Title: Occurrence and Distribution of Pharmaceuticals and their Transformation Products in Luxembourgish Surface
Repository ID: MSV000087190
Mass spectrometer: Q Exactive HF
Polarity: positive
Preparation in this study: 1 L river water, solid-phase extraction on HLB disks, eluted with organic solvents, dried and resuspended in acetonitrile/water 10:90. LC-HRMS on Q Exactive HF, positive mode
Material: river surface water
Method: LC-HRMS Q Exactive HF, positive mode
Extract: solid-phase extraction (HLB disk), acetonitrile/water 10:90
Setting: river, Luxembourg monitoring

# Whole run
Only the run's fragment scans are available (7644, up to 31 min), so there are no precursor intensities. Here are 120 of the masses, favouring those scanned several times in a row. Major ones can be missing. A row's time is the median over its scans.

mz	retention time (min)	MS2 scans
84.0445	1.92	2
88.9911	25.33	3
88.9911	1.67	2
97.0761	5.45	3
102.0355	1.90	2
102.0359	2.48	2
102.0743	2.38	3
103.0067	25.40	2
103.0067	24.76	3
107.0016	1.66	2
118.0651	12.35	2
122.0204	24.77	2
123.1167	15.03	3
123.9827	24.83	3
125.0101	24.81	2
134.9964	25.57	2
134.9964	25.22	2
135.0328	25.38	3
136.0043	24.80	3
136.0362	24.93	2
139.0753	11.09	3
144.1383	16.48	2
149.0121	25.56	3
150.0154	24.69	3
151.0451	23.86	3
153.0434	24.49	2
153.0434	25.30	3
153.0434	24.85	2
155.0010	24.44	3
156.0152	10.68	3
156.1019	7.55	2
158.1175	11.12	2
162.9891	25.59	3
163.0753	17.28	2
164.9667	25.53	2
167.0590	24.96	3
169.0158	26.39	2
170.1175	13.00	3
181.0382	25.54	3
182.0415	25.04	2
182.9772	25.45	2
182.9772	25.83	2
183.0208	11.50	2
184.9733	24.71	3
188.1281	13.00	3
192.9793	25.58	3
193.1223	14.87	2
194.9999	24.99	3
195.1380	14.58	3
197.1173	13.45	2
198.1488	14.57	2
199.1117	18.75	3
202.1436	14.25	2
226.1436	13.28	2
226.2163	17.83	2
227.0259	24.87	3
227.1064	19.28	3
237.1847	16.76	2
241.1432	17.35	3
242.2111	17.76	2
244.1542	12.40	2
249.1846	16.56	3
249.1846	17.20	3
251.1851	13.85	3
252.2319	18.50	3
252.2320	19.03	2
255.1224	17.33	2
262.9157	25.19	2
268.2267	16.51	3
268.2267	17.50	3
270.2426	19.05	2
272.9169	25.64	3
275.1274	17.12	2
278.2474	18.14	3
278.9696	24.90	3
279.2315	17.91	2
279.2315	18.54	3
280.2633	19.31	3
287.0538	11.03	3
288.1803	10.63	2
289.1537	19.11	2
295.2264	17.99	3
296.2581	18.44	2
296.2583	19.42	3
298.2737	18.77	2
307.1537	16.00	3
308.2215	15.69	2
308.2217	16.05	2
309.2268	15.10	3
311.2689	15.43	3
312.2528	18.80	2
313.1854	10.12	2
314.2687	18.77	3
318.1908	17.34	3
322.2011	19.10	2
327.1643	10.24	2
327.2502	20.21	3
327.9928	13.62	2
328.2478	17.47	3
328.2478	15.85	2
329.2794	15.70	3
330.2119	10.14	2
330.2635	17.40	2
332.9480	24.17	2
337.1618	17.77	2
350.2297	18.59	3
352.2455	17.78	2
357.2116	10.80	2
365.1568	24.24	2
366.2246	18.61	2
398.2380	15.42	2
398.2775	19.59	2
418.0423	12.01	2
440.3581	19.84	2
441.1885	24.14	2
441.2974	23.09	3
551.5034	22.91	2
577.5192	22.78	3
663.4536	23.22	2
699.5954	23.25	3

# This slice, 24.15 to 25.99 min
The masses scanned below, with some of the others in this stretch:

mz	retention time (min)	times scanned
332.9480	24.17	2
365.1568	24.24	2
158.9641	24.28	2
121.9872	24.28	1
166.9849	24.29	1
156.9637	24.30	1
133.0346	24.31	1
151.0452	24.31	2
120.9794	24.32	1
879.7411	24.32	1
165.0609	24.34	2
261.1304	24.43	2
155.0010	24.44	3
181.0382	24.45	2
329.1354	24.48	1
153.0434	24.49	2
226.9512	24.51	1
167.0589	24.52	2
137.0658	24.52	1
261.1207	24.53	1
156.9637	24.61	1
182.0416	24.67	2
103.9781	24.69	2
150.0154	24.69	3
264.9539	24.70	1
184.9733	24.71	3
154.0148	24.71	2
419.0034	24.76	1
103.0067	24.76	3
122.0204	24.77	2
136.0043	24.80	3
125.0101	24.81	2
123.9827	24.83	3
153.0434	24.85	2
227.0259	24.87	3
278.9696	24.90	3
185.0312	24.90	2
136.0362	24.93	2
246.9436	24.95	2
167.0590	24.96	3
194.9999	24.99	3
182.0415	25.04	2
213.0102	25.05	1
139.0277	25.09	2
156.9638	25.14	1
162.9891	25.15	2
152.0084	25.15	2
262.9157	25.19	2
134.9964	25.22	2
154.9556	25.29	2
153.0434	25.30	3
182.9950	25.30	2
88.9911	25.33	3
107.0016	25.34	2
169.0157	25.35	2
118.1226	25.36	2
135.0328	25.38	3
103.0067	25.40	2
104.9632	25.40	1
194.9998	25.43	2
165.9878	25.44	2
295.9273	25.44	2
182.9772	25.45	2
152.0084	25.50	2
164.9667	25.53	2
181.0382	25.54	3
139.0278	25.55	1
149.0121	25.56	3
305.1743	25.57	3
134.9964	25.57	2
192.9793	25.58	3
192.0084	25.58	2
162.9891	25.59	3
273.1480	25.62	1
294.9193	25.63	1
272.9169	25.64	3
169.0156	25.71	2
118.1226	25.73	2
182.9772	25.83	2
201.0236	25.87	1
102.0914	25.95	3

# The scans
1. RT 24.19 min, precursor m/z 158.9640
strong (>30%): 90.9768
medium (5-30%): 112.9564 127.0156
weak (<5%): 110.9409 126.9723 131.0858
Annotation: Reads as salt cluster ion. (p = 0.80)

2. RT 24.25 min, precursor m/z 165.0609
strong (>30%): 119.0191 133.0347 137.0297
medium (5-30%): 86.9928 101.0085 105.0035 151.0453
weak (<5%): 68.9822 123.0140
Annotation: Reads as magnesium adduct ion (MgC4H13O5+). (p = 0.94)

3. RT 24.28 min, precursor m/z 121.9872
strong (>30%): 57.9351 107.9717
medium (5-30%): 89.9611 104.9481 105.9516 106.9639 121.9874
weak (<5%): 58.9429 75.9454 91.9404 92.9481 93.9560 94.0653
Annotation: Reads as inorganic or metal-containing ion. (p = 0.80)

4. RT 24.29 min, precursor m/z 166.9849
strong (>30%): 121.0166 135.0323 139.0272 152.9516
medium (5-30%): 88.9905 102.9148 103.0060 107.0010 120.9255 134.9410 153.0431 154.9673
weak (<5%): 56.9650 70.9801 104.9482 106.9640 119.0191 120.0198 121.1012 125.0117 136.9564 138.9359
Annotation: Reads as inorganic or metal-containing ion. This scan alone may not settle the call. (p = 0.78)

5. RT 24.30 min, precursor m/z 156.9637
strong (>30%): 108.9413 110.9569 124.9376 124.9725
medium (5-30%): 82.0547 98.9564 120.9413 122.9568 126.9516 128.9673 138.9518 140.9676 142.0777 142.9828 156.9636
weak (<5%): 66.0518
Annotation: Reads as inorganic or metal-containing ion. (p = 0.80)

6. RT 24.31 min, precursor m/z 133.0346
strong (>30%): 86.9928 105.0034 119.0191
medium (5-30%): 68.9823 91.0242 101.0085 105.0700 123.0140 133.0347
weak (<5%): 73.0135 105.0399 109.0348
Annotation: Reads as magnesium adduct ion (MgC3H9O4+). (p = 0.97)

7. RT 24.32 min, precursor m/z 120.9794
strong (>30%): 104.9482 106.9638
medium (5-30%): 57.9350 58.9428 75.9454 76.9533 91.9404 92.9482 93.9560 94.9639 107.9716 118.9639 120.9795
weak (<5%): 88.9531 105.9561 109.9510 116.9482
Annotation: Reads as inorganic or metal-containing ion. (p = 0.80)

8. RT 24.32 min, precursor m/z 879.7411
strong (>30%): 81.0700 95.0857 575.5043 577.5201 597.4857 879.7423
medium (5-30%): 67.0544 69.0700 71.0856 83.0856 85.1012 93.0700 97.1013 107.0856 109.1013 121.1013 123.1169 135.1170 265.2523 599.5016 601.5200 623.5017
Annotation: C55H100NaO6+; most likely C55H100O6 as [M+Na]+. No structure assigned. (p = 0.89). Class: Glycerolipids.
Fragment ions: 67.0544 C5H7+ | 69.0700 C5H9+ | 71.0856 C5H11+ | 81.0700 C6H9+ | 83.0856 C6H11+ | 85.1012 C6H13+ | 93.0700 C7H9+ | 95.0857 C7H11+ | 97.1013 C7H13+ | 107.0856 C8H11+ | 109.1013 C8H13+ | 121.1013 C9H13+ | 123.1169 C9H15+ | 135.1170 C10H15+ | 265.2523 C18H33O+ | 623.5017 C39H68NaO4+ | 879.7423 C55H100NaO6+ precursor

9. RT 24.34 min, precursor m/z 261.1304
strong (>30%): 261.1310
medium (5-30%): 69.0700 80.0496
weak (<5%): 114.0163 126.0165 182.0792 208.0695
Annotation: Fragments with one fitting formula: 80.0496 C5H6N+, 69.0700 C5H9+.

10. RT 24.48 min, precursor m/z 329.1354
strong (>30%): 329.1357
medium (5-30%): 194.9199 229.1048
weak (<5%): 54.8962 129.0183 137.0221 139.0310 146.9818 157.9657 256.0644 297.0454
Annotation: Tentative composition C17H22NaO5+. This scan alone may not settle the call.

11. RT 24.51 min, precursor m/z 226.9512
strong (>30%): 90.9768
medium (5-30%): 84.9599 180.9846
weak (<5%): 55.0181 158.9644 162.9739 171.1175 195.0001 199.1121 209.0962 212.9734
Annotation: Reads as salt cluster ion. (p = 0.80)

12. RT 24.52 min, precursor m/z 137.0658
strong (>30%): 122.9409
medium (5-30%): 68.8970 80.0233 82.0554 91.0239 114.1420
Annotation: Reads as inorganic or metal-containing ion. This scan alone may not settle the call. (p = 0.75)

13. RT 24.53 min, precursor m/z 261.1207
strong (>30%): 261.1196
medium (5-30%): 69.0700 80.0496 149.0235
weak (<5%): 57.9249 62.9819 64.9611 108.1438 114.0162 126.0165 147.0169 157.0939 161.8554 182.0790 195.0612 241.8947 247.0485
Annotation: C12H16F3N2O+; most likely C12H16F3N2O as [M]+. No structure assigned. (p = 0.76).
Structure candidates for C12H16F3N2O [M]+, most likely first: O=C(NCCCCC[n+]1ccccc1)C(F)(F)F (in silico) (0.21) | none of these (0.79)
Fragment ions: 69.0700 C5H9+ | 80.0496 C5H6N+ | 114.0162 C2H3F3NO+ | 126.0165 C3H3F3NO+ | 147.0169 C5H2F3N2+ | 157.0939 C5H12F3N2+ | 182.0790 C7H11F3NO+ | 261.1196 C12H16F3N2O+ precursor

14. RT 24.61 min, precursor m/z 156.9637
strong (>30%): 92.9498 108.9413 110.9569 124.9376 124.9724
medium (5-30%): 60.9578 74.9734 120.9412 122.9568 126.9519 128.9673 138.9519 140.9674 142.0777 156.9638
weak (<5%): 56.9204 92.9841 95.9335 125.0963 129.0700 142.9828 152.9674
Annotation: Reads as inorganic or metal-containing ion. (p = 0.80)

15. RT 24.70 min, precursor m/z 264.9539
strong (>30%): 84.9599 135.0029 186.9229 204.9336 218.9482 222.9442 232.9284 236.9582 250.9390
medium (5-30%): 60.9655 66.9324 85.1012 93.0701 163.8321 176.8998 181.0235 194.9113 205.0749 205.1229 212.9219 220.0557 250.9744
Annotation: Reads as inorganic or metal-containing ion. (p = 0.80)

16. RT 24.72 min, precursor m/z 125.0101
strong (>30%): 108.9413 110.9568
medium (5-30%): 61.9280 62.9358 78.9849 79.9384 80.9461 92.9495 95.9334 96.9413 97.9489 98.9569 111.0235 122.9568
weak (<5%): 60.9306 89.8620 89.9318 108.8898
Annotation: Reads as inorganic or metal-containing ion. (p = 0.80)

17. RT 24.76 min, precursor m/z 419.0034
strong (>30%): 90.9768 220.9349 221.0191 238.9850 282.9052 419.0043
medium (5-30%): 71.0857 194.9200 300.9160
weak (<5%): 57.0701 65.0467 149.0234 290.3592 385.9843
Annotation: Composition C12H19Cl3NaO8+; not identified further. Some main peaks are unassigned, so the spectrum may be mixed.

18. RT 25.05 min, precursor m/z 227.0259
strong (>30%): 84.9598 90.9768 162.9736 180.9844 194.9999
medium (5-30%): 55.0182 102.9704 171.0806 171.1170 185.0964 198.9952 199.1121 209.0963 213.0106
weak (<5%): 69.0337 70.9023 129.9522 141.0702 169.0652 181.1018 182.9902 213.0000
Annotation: Reads as inorganic or metal-containing ion. (p = 0.80)

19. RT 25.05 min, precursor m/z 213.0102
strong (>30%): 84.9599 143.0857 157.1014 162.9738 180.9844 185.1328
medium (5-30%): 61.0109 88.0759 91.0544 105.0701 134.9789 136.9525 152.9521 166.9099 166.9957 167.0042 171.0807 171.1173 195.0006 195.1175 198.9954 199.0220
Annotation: Reads as inorganic or metal-containing ion. This scan alone may not settle the call. (p = 0.78)

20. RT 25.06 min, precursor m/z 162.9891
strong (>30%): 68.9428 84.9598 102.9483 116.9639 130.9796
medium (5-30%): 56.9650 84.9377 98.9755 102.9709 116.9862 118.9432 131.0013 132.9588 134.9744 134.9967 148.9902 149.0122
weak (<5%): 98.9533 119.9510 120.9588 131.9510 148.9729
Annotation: Reads as inorganic or metal-containing ion. (p = 0.80)

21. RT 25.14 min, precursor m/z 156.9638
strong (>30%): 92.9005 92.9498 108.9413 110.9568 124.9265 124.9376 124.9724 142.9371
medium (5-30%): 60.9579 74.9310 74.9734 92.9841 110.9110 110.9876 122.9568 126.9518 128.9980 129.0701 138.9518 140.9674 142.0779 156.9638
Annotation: Reads as inorganic or metal-containing ion. (p = 0.80)

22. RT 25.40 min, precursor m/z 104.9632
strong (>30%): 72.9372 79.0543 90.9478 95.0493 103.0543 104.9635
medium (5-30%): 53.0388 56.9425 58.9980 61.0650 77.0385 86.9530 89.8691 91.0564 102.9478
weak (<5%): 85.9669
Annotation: Reads as iron adduct ion (FeCH5O2+). (p = 0.97)

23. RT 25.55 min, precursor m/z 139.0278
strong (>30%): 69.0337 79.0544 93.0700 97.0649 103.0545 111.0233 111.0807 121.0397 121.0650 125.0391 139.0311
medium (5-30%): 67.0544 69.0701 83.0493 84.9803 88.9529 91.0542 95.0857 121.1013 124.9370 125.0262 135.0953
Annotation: Fragments with one fitting formula: 69.0337 C4H5O+.

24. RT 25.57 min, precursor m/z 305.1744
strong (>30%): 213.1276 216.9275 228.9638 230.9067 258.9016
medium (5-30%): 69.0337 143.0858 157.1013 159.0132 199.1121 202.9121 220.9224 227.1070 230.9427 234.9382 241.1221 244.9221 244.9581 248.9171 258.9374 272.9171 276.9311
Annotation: Fragments with one fitting formula: 157.1013 C12H13+, 143.0858 C11H11+, 69.0337 C4H5O+.

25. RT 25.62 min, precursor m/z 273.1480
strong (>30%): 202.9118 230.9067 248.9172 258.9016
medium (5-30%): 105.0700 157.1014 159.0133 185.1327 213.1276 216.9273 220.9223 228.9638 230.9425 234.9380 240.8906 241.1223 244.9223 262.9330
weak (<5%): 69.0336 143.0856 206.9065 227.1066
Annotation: Tentative composition C17H21O3+. This scan alone may not settle the call. Some main peaks are unassigned, so the spectrum may be mixed.

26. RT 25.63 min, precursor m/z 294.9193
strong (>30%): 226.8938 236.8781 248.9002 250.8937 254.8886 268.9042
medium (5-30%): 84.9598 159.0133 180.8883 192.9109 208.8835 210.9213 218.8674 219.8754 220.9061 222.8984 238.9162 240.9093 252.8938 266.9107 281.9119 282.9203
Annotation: Reads as inorganic or metal-containing ion. (p = 0.80)

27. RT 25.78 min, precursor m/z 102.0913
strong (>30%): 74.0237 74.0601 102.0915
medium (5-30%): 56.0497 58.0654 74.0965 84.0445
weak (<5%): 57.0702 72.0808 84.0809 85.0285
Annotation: Composition C5H12NO+; not identified further. (p = 1.00).
Fragment ions: 56.0497 C3H6N+ | 57.0702 C4H9+ | 58.0654 C3H8N+ | 72.0808 C4H10N+ | 74.0601 C3H8NO+ | 74.0965 C4H12N+ | 102.0915 C5H12NO+ precursor

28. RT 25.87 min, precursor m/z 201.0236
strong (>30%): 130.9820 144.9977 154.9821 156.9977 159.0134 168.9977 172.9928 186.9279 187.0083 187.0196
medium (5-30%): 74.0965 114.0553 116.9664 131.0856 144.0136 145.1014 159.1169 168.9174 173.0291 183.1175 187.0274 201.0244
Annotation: Losses from the precursor: C2H4 to 172.9928, CH4O to 168.9977, C2H2O to 159.0134, C2H6O to 154.9821.

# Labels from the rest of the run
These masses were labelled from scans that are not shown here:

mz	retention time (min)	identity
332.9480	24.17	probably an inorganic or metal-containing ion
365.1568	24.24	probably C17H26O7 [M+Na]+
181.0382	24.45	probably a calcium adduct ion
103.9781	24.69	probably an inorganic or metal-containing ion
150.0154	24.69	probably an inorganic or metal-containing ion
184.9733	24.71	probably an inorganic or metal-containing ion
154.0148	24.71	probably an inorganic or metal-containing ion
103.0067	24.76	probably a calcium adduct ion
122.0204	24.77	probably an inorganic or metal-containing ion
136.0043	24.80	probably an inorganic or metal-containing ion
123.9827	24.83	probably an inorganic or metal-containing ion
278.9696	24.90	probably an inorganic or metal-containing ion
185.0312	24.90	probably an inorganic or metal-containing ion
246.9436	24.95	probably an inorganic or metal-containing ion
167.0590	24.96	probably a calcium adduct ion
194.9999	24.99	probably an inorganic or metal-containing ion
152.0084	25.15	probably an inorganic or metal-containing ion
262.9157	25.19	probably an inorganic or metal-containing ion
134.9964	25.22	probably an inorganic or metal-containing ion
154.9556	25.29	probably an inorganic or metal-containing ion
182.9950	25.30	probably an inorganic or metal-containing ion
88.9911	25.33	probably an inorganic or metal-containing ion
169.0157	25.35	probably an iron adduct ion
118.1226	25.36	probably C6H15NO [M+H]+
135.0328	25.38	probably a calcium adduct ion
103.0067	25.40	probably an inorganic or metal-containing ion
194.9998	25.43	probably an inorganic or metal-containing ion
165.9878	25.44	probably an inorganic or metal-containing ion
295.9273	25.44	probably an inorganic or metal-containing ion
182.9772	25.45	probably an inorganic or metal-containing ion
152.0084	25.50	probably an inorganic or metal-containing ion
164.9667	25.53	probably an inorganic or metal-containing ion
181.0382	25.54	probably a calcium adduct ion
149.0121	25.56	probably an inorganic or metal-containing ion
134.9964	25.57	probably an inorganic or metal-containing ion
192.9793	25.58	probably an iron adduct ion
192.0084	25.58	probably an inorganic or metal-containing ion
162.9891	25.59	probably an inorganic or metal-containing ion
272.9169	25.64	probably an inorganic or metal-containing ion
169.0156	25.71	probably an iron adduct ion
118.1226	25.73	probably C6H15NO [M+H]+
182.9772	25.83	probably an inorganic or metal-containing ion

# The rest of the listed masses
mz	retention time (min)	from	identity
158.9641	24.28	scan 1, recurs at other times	probably a salt cluster ion (perhaps background, or a peak's tail)
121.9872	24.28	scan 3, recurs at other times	probably an inorganic or metal-containing ion (perhaps background, or a peak's tail)
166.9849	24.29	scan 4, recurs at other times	probably an inorganic or metal-containing ion (perhaps background, or a peak's tail)
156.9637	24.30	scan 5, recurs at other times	probably an inorganic or metal-containing ion (perhaps background, or a peak's tail)
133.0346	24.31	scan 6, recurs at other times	probably a magnesium adduct ion (perhaps background, or a peak's tail)
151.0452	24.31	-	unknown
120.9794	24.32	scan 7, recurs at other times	probably an inorganic or metal-containing ion (perhaps background, or a peak's tail)
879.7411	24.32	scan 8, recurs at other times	probably C55H100O6 [M+Na]+ (perhaps background, or a peak's tail)
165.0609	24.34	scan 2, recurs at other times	probably a magnesium adduct ion (perhaps background, or a peak's tail)
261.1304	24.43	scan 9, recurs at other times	unknown (perhaps background, or a peak's tail)
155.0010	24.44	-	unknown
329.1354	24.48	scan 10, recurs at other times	tentatively C17H22NaO5+ (perhaps background, or a peak's tail)
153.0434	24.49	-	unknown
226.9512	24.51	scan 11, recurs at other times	probably a salt cluster ion (perhaps background, or a peak's tail)
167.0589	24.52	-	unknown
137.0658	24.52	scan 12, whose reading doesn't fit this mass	unknown
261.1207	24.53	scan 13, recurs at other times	probably C12H16F3N2O [M]+ (perhaps background, or a peak's tail)
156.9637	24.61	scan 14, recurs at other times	probably an inorganic or metal-containing ion (perhaps background, or a peak's tail)
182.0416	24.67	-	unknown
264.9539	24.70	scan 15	probably an inorganic or metal-containing ion
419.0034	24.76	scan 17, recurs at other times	probably C12H19Cl3NaO8+ (the spectrum may be mixed) (perhaps background, or a peak's tail)
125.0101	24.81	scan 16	probably an inorganic or metal-containing ion
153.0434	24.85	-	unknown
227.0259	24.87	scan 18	probably an inorganic or metal-containing ion
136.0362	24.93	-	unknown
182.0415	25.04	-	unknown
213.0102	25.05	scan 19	probably an inorganic or metal-containing ion
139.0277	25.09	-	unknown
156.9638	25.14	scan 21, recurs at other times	probably an inorganic or metal-containing ion (perhaps background, or a peak's tail)
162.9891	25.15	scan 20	probably an inorganic or metal-containing ion
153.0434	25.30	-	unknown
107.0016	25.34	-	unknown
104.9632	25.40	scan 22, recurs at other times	probably an iron adduct ion (perhaps background, or a peak's tail)
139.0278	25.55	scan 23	unknown
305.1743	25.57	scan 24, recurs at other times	unknown (perhaps background, or a peak's tail)
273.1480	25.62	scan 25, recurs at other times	tentatively C17H21O3+ (the spectrum may be mixed) (perhaps background, or a peak's tail)
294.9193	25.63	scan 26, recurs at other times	probably an inorganic or metal-containing ion (perhaps background, or a peak's tail)
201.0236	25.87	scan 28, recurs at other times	unknown (perhaps background, or a peak's tail)
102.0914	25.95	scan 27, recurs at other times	C5H12NO+ (perhaps background, or a peak's tail)